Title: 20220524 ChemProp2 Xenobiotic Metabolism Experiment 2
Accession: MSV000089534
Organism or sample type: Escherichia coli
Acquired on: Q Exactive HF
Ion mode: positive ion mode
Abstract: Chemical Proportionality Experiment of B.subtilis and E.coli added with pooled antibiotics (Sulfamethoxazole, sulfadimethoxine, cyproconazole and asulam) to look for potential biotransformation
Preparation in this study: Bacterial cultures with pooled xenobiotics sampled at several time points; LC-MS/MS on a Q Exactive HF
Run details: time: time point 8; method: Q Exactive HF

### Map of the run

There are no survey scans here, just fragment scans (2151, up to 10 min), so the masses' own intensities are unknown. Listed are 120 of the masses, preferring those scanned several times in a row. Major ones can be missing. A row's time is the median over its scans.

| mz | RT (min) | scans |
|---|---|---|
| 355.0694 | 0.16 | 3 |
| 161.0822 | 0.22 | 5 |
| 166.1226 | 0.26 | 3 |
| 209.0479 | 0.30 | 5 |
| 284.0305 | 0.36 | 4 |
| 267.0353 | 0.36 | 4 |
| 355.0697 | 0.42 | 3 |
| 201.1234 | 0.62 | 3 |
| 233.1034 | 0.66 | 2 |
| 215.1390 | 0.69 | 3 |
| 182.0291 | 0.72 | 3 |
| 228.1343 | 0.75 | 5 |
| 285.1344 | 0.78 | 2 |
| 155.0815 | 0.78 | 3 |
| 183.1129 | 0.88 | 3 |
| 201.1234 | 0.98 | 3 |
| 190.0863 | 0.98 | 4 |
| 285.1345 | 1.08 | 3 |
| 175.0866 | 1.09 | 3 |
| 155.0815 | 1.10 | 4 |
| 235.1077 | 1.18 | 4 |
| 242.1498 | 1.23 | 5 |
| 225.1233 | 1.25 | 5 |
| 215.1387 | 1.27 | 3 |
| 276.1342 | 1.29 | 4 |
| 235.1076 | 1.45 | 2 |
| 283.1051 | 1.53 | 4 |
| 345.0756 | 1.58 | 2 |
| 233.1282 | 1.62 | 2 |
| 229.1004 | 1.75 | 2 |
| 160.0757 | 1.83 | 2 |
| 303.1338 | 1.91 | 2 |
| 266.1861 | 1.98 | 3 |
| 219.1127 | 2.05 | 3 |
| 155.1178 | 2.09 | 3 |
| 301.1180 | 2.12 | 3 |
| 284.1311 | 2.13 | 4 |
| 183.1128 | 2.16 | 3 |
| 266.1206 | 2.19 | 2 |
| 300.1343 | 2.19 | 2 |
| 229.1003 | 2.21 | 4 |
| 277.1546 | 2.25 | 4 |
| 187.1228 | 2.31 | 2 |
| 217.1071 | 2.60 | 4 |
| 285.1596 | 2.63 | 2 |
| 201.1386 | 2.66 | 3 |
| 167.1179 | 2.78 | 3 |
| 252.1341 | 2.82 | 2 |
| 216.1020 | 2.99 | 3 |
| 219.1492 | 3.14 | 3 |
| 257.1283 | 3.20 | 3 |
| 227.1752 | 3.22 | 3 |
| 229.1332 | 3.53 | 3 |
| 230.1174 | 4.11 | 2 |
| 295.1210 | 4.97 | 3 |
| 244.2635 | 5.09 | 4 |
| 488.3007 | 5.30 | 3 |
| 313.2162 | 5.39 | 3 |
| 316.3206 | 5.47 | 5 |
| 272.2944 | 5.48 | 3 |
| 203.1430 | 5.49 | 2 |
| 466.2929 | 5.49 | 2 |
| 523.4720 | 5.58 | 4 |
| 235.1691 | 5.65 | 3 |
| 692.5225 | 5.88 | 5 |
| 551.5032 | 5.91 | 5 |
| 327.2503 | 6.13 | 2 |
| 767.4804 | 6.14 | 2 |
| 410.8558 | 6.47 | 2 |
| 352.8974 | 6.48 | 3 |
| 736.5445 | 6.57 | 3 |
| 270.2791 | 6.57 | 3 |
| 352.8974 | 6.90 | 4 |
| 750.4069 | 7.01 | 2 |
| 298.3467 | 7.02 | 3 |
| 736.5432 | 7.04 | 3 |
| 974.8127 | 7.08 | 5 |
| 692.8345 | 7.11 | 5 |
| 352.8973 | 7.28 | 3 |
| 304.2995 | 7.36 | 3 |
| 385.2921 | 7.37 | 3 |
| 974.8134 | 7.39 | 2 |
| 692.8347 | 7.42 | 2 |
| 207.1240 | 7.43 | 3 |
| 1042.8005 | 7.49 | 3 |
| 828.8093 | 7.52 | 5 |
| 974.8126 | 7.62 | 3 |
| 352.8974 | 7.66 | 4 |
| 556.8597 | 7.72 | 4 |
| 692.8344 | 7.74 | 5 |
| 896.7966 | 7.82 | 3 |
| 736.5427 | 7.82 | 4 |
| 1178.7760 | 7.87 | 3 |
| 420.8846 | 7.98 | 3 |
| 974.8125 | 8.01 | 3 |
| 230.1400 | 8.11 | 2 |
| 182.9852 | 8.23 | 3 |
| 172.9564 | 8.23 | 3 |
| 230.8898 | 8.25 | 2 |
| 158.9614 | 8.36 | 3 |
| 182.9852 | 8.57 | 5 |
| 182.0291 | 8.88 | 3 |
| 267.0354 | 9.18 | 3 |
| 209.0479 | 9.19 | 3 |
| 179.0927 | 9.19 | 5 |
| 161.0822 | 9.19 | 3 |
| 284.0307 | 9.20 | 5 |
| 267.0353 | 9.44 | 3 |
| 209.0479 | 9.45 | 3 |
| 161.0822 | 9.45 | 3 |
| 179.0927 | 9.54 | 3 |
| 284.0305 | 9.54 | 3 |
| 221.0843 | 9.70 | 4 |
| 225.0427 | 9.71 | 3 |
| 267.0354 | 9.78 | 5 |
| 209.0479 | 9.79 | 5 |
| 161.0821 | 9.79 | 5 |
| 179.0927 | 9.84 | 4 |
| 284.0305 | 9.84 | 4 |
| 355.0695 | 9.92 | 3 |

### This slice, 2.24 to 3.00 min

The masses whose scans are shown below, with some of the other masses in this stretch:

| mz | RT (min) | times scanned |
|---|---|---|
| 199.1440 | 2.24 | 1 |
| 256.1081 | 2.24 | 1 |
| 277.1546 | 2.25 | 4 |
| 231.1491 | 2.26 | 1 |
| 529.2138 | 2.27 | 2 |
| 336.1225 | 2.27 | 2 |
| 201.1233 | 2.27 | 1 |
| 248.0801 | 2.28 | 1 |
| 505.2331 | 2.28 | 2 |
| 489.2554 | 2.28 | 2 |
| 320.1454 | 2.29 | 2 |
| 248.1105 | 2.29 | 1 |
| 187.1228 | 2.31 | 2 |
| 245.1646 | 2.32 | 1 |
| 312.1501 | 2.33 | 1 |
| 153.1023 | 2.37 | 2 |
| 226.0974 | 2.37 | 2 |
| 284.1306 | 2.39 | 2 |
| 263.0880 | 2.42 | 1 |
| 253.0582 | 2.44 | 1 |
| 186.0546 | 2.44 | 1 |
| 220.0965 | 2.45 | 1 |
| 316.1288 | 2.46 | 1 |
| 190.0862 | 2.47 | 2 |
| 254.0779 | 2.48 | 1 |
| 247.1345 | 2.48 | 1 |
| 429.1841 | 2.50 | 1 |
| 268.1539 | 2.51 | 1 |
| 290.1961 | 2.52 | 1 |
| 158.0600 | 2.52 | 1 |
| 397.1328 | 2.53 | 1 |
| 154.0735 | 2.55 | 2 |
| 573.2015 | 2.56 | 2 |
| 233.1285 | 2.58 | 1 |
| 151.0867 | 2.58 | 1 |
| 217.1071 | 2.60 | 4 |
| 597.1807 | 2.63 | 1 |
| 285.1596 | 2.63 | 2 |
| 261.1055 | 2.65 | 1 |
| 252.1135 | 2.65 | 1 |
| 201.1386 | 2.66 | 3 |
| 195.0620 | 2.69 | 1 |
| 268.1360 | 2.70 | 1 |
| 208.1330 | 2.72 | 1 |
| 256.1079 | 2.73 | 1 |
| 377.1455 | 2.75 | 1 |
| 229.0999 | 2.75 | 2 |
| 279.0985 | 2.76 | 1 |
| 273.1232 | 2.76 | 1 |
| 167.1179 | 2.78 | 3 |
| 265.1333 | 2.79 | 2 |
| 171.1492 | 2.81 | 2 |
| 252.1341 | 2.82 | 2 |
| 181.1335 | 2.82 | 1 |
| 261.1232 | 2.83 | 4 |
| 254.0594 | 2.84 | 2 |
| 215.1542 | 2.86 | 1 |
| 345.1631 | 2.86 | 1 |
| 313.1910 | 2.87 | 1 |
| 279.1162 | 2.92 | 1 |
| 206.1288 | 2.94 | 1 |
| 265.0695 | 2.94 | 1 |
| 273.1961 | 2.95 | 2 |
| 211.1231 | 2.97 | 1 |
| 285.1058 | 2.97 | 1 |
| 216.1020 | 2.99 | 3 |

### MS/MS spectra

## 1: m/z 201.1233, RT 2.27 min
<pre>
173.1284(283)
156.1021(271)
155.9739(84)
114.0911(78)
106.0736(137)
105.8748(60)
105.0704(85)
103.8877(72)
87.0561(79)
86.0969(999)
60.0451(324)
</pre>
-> Composition C9H17N2O3+; not identified further. (p = 1.00).
Ranked candidates for C9H16N2O3 [M+H]+: 13% CC(C)CC1N=C(O)C(CO)N=C1O; 87% none of these
Annotated peaks: 173.1284: C8H17N2O2+ loss of CO; 156.1021: C8H14NO2+ loss of CH3NO; 114.0911: C6H12NO+ loss of C3H5NO2; 105.0704: C8H9+; 87.0561: C3H7N2O+; 86.0969: C5H12N+; 60.0451: C2H6NO+

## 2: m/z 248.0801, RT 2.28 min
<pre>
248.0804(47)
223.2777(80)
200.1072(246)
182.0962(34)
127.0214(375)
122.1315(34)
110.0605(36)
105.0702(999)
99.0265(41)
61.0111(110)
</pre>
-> Ion C13H11N3NaO+, likely [M+Na]+ of C13H11N3O; structure open. This ion alone may not settle the call. (p = 0.81).
Annotated peaks: 248.0804: C13H11N3NaO+ precursor; 105.0702: C8H9+

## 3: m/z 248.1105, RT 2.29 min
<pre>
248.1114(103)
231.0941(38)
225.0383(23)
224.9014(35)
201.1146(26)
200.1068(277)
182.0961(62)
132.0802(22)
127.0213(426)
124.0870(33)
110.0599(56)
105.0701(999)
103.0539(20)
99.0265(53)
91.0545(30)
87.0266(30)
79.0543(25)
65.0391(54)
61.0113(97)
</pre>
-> Ion C14H18NOS+, likely [M+H]+ of C14H17NOS; structure open. (p = 0.93).
Ranked candidates for C14H17NOS [M+H]+: 13% CSC=CC=CC(=O)NCCc1ccccc1 (in silico); 87% none of these
Annotated peaks: 248.1114: C14H18NOS+ precursor; 200.1068: C13H14NO+ loss of CH4S; 182.0961: C13H12N+; 127.0213: C6H7OS+; 110.0599: C6H8NO+; 105.0701: C8H9+; 99.0265: C5H7S+; 65.0391: C5H5+; 61.0113: C2H5S+

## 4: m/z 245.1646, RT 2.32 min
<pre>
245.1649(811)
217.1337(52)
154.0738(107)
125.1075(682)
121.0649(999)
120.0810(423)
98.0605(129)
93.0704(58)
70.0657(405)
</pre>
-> Precursor ion composition C15H21N2O+; no structure assigned.
Annotated peaks: 245.1649: C15H21N2O+ precursor; 217.1337: C13H17N2O+ loss of C2H4; 125.1075: C7H13N2+; 121.0649: C8H9O+; 120.0810: C8H10N+; 98.0605: C5H8NO+; 93.0704: C7H9+; 70.0657: C4H8N+

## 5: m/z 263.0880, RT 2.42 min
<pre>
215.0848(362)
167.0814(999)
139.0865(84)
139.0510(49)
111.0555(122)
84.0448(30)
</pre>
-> Tentatively 3,6-bis(2-methylsulfanylethyl)piperazine-2,5-dione, CSCCC1NC(=O)C(CCSC)NC1=O or a related isomer (C10H18N2O2S2, [M+H]+). (p = 0.68).
Annotated peaks: 215.0848: C9H15N2O2S+ loss of CH4S; 167.0814: C8H11N2O2+; 139.0865: C7H11N2O+; 139.0510: C6H7N2O2+; 111.0555: C5H7N2O+

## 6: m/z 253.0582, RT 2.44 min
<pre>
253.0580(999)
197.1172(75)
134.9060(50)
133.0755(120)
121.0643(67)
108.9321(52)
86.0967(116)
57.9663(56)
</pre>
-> Composition C12H10N2NaO3+; not identified further. This ion alone may not settle the call.

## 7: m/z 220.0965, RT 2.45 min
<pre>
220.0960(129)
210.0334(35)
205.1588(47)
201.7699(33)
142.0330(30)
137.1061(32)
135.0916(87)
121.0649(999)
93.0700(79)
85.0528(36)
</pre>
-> Composition C12H14NO3+; not identified further. (p = 0.99).
Annotated peaks: 220.0960: C12H14NO3+ precursor; 121.0649: C8H9O+ loss of C4H5NO2; 93.0700: C7H9+

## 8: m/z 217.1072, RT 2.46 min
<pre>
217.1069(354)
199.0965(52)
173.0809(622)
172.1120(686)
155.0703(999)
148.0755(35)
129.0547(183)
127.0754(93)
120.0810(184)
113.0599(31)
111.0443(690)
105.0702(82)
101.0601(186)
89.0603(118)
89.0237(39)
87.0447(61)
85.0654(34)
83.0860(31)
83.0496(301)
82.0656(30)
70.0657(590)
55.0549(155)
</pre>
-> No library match. Formula: undetermined. Precursor loses C6H10O5 to 55.0549. Small ions: 173.0809 C8H13O4+, 155.0703 C8H11O3+, 129.0547 C6H9O3+, 127.0754 C7H11O2+, 120.0810 C8H10N+, 111.0443 C6H7O2+, 101.0601 C5H9O2+, 89.0603 C4H9O2+, 83.0496 C5H7O+. Often a marker: 120.0810 (phenylalanine immonium); isomers are possible.

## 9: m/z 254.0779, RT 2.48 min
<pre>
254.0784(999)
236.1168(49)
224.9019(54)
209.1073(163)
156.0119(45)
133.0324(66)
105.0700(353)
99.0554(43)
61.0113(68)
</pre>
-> Tentative composition C13H13NNaO3+. This ion alone may not settle the call.

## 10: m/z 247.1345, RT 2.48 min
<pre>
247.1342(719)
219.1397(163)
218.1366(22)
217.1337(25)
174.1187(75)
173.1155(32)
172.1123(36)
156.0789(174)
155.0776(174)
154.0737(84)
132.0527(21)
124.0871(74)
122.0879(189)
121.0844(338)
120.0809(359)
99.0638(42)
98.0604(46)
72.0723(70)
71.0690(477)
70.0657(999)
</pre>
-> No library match. Formula: undetermined. Precursor loses CO to 219.1397. Small ions: 124.0871 C6H10N3+.

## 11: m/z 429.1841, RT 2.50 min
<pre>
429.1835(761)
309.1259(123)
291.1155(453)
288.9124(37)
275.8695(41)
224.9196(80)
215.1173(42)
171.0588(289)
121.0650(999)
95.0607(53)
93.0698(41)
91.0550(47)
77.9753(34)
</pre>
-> Tentative composition C23H29N2O4S+. (p = 0.54).
Annotated peaks: 429.1835: C23H29N2O4S+ precursor; 291.1155: C15H19N2O2S+; 215.1173: C13H15N2O+; 171.0588: C7H11N2OS+; 121.0650: C8H9O+; 95.0607: C5H7N2+; 93.0698: C7H9+; 91.0550: C7H7+

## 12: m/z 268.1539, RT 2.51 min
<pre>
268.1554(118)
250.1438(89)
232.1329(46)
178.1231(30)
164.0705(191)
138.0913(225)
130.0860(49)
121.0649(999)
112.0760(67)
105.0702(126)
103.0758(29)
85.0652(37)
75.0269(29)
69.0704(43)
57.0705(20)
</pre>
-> Composition C14H22NO4+; not identified further. (p = 1.00).
Annotated peaks: 268.1554: C14H22NO4+ precursor; 250.1438: C14H20NO3+ loss of H2O; 232.1329: C14H18NO2+ loss of 2 H2O; 164.0705: C9H10NO2+; 138.0913: C8H12NO+; 130.0860: C6H12NO2+; 121.0649: C8H9O+; 112.0760: C6H10NO+; 105.0702: C8H9+; 69.0704: C5H9+

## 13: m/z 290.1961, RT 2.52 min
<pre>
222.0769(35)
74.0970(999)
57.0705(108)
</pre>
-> Tentative composition C14H28NO5+. (p = 0.74).
Annotated peaks: 74.0970: C4H12N+; 57.0705: C4H9+

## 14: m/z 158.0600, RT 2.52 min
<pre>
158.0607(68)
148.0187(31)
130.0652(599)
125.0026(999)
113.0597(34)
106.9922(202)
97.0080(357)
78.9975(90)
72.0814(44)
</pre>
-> Composition C10H8NO+; not identified further.

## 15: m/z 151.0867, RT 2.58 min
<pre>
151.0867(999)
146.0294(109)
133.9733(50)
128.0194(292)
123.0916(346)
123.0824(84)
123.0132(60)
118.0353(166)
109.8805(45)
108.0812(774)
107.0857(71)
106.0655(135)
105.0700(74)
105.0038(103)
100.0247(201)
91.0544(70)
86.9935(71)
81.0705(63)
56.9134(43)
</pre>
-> Composition C8H11N2O+; not identified further. (p = 0.94).
Ranked candidates for C8H12N2O2 [M+H-H2O]+: 17% Hexamethylene diisocyanate, O=C=NCCCCCCN=C=O; 83% none of these
Annotated peaks: 151.0867: C8H11N2O+ precursor; 123.0916: C7H11N2+ loss of CO; 108.0812: C7H10N+ loss of HNCO; 106.0655: C7H8N+ loss of CH3NO; 91.0544: C7H7+ loss of CH4N2O; 81.0705: C6H9+ loss of C2H2N2O

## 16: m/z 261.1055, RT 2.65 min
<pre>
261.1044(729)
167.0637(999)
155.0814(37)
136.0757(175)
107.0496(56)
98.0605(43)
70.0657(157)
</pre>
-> Tentative composition C14H17N2OS+. This ion alone may not settle the call. (p = 0.83).
Annotated peaks: 261.1044: C14H17N2OS+ precursor; 167.0637: C8H11N2S+ loss of C6H6O; 136.0757: C8H10NO+; 107.0496: C7H7O+; 98.0605: C5H8NO+; 70.0657: C4H8N+

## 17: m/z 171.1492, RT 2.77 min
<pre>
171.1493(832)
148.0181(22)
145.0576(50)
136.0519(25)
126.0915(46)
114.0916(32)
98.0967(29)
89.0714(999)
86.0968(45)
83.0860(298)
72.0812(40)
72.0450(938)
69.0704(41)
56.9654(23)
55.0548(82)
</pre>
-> Ion C9H19N2O+, likely [M+H]+ of C9H18N2O; structure open. (p = 0.94).
Ranked candidates for C9H18N2O [M+H]+: 38% 3-Cyclohexyl-1,1-dimethylurea, CN(C)C(=O)NC1CCCCC1; 62% none of these
Annotated peaks: 171.1493: C9H19N2O+ precursor; 126.0915: C7H12NO+ loss of C2H7N; 89.0714: C3H9N2O+ loss of C6H10; 86.0968: C5H12N+ loss of C4H7NO; 83.0860: C6H11+ loss of C3H8N2O; 72.0812: C4H10N+ loss of C5H9NO; 72.0450: C3H6NO+ loss of C6H13N; 69.0704: C5H9+; 55.0548: C4H7+

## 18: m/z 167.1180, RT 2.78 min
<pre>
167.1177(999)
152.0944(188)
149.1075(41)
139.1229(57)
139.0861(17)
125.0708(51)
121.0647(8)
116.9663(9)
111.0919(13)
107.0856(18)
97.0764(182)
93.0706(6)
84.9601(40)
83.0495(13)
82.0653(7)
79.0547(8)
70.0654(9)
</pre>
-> Ion C9H15N2O+, likely [M+H]+ of C9H14N2O; structure open. (p = 0.86).
Ranked candidates for C9H14N2O [M+H]+: 31% 6-ethyl-3-propan-2-yl-1H-pyrazin-2-one, CCc1cnc(C(C)C)c(=O)[nH]1; 7% 5,6-dimethyl-3-propan-2-yl-1H-pyrazin-2-one, Cc1nc(C(C)C)c(=O)[nH]c1C; 62% none of these
Annotated peaks: 167.1177: C9H15N2O+ precursor; 152.0944: C8H12N2O+•; 149.1075: C9H13N2+ loss of H2O; 139.1229: C8H15N2+ loss of CO; 139.0861: C7H11N2O+ loss of C2H4; 125.0708: C6H9N2O+ loss of C3H6; 121.0647: C8H9O+ loss of CH6N2; 111.0919: C6H11N2+ loss of C3H4O; 107.0856: C8H11+ loss of CH4N2O; 97.0764: C5H9N2+ loss of C4H6O; 83.0495: C5H7O+ loss of C4H8N2; 79.0547: C6H7+ loss of C3H8N2O; 70.0654: C4H8N+ loss of C5H7NO

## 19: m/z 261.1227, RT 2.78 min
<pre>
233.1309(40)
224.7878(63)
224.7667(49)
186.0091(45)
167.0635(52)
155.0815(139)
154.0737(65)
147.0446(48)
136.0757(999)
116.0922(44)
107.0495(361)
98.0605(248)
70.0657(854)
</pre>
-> Putatively cyclo(tyrosyl-prolyl) (C14H16N2O3, [M+H]+): O=C1C(Cc2ccc(O)cc2)N=C(O)C2CCCN12 Regioisomers cannot be ruled out by MS2.
Annotated peaks: 155.0815: C7H11N2O2+ (piece *C1N=C(O)C2CCCN2C1=O); 147.0446: C9H7O2+; 136.0757: C8H10NO+ tyrosine immonium; 107.0495: C7H7O+ hydroxybenzyl; 98.0605: C5H8NO+; 70.0657: C4H8N+ pyrrolinium (proline/pyrrolidine immonium)

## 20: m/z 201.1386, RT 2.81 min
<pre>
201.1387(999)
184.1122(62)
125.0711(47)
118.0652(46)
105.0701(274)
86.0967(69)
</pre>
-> Ion C13H17N2+, likely [M+H]+ of C13H16N2; structure open. (p = 0.89).
Ranked candidates for C13H16N2 [M+H]+: 14% 2-pyridin-4-yl-9-azabicyclo[4.2.1]non-2-ene, C1=C(c2ccncc2)C2CCC(CC1)N2; 4% Cc1ccc2c(c1)C1CCCC1C(N)=N2; 4% 2-pyridin-3-yl-9-azabicyclo[4.2.1]non-2-ene, C1=C(c2cccnc2)C2CCC(CC1)N2; 78% none of these
Annotated peaks: 201.1387: C13H17N2+ precursor; 184.1122: C13H14N+ loss of NH3; 118.0652: C8H8N+ loss of C5H9N; 105.0701: C8H9+ loss of C5H8N2; 86.0967: C5H12N+

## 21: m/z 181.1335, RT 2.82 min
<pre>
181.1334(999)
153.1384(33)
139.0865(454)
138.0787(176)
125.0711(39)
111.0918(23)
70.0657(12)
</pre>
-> Ion C10H17N2O+, likely [M+H]+ of C10H16N2O; structure open. (p = 0.90).
Annotated peaks: 181.1334: C10H17N2O+ precursor; 153.1384: C9H17N2+ loss of CO; 139.0865: C7H11N2O+ loss of C3H6; 138.0787: C7H10N2O+•; 125.0711: C6H9N2O+ loss of C4H8; 111.0918: C6H11N2+ loss of C4H6O

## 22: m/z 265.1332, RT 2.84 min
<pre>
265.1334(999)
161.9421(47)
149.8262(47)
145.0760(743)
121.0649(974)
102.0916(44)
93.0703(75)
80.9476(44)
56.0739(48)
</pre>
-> Ion C17H17N2O+, likely [M+H]+ of C17H16N2O; structure open. (p = 0.90).
Ranked candidates for C17H16N2O [M+H]+: 13% Oc1ccc(CCN=Cc2c[nH]c3ccccc23)cc1 (in silico); 87% none of these
Annotated peaks: 265.1334: C17H17N2O+ precursor; 145.0760: C9H9N2+; 121.0649: C8H9O+; 93.0703: C7H9+

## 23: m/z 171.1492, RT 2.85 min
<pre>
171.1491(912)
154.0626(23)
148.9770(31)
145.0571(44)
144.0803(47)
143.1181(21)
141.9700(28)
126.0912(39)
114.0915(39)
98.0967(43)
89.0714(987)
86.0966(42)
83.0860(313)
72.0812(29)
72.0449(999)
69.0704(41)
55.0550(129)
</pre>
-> Ion C9H19N2O+, likely [M+H]+ of C9H18N2O; structure open. (p = 0.94).
Ranked candidates for C9H18N2O [M+H]+: 38% 3-Cyclohexyl-1,1-dimethylurea, CN(C)C(=O)NC1CCCCC1; 62% none of these
Annotated peaks: 171.1491: C9H19N2O+ precursor; 98.0967: C6H12N+ loss of C3H7NO; 89.0714: C3H9N2O+ loss of C6H10; 86.0966: C5H12N+ loss of C4H7NO; 83.0860: C6H11+ loss of C3H8N2O; 72.0449: C3H6NO+ loss of C6H13N; 69.0704: C5H9+; 55.0550: C4H7+

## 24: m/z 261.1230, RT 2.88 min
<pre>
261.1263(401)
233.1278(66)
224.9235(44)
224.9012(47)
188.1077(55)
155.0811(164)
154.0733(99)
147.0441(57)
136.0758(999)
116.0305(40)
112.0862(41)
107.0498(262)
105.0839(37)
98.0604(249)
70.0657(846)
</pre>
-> [M+H]+, C14H16N2O3, O=C1C(Cc2ccc(O)cc2)N=C(O)C2CCCN12, cyclo(tyrosyl-prolyl) [level 2] Isomers are not excluded.
Annotated peaks: 261.1263: C14H17N2O3+ precursor; 233.1278: C13H17N2O2+ loss of CO; 188.1077: C12H14NO+ loss of C2H3NO2; 155.0811: C7H11N2O2+ (piece *C1N=C(O)C2CCCN2C1=O); 147.0441: C9H7O2+; 136.0758: C8H10NO+ tyrosine immonium; 107.0498: C7H7O+ hydroxybenzyl; 98.0604: C5H8NO+; 70.0657: C4H8N+ pyrrolinium (proline/pyrrolidine immonium)

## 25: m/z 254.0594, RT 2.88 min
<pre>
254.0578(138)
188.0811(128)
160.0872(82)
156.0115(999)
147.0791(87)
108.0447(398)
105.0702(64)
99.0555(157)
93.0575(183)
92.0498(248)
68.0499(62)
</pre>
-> Ion C10H12N3O3S+, likely [M+H]+ of C10H11N3O3S; structure open. (p = 1.00).
Annotated peaks: 254.0578: C10H12N3O3S+ precursor; 188.0811: C10H10N3O+ loss of H2O2S; 160.0872: C9H10N3+ loss of CH2O3S; 156.0115: C6H6NO2S+ loss of C4H6N2O; 108.0447: C6H6NO+; 105.0702: C8H9+; 99.0555: C4H7N2O+; 93.0575: C6H7N+•; 92.0498: C6H6N+; 68.0499: C4H6N+

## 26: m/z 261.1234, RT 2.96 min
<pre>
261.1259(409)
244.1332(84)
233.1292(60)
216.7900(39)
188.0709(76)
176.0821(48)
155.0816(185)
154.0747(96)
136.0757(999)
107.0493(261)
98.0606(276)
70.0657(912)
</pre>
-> Level 2: cyclo(tyrosyl-prolyl) | C14H16N2O3 | [M+H]+ | c1cc(O)ccc1CC1N=C(O)C2CCCN2C1=O.
Annotated peaks: 261.1259: C14H17N2O3+ precursor; 233.1292: C13H17N2O2+ loss of CO; 155.0816: C7H11N2O2+ (piece *C1N=C(O)C2CCCN2C1=O); 136.0757: C8H10NO+ tyrosine immonium; 107.0493: C7H7O+ hydroxybenzyl; 98.0606: C5H8NO+; 70.0657: C4H8N+ pyrrolinium (proline/pyrrolidine immonium)

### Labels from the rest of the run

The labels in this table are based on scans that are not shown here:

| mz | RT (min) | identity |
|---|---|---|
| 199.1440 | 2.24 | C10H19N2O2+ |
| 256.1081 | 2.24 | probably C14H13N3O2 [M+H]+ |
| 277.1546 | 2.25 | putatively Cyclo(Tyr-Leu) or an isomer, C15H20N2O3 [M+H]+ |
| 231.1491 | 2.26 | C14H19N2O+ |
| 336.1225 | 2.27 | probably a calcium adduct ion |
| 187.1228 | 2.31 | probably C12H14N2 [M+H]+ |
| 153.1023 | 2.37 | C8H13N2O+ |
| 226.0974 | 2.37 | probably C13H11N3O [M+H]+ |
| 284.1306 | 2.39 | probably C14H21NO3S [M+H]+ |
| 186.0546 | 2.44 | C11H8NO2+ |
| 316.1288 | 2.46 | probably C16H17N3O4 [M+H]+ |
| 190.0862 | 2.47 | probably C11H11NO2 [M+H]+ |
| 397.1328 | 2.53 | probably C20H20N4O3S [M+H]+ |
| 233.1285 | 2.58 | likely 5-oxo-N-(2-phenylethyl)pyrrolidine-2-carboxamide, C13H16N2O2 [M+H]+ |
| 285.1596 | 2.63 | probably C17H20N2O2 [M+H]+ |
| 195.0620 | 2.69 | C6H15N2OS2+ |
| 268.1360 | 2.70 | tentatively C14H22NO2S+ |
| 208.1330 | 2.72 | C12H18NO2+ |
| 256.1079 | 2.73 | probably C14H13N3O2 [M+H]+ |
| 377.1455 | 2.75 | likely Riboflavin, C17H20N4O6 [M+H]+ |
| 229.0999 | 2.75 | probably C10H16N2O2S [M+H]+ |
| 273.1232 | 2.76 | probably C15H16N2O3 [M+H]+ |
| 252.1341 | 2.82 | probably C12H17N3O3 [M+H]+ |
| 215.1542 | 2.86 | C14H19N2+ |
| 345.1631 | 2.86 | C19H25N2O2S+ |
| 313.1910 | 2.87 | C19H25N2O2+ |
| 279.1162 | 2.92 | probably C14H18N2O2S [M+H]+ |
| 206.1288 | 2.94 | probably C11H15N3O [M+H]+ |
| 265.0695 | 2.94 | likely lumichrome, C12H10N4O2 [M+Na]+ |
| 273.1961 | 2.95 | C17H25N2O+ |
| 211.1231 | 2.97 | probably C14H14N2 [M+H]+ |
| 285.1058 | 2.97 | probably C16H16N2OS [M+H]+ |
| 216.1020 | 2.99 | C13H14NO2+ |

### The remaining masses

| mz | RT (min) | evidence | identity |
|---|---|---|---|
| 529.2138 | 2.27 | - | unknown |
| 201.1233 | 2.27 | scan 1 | C9H17N2O3+ |
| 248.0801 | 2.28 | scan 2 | probably C13H11N3O [M+Na]+ |
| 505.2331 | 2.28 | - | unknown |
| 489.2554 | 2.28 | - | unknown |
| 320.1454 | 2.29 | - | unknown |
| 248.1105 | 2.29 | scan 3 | probably C14H17NOS [M+H]+ |
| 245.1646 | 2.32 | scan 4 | C15H21N2O+ |
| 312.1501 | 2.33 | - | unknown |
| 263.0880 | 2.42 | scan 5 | tentatively 3,6-bis(2-methylsulfanylethyl)piperazine-2,5-dione or an isomer, C10H18N2O2S2 [M+H]+ |
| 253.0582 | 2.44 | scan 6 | probably C12H10N2NaO3+ |
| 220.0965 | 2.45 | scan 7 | C12H14NO3+ |
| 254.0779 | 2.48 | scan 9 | tentatively C13H13NNaO3+ |
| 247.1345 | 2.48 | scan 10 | unknown |
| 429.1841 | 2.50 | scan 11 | tentatively C23H29N2O4S+ |
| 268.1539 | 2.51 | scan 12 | C14H22NO4+ |
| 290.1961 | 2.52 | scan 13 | tentatively C14H28NO5+ |
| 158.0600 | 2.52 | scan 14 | probably C10H8NO+ |
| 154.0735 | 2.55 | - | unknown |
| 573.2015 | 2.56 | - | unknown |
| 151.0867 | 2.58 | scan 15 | C8H11N2O+ |
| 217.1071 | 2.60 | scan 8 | unknown |
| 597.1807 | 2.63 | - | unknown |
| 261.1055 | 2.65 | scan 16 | tentatively C14H17N2OS+ |
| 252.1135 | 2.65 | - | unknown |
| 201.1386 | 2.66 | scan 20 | probably C13H16N2 [M+H]+ |
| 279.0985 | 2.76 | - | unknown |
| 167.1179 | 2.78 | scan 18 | probably C9H14N2O [M+H]+ |
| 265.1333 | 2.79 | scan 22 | probably C17H16N2O [M+H]+ |
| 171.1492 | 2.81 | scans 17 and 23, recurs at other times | probably C9H18N2O [M+H]+ (perhaps background, or a peak's tail) |
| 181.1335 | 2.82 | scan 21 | probably C10H16N2O [M+H]+ |
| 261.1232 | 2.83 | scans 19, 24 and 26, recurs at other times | putatively cyclo(tyrosyl-prolyl), C14H16N2O3 [M+H]+ (perhaps background, or a peak's tail) |
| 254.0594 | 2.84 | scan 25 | probably C10H11N3O3S [M+H]+ |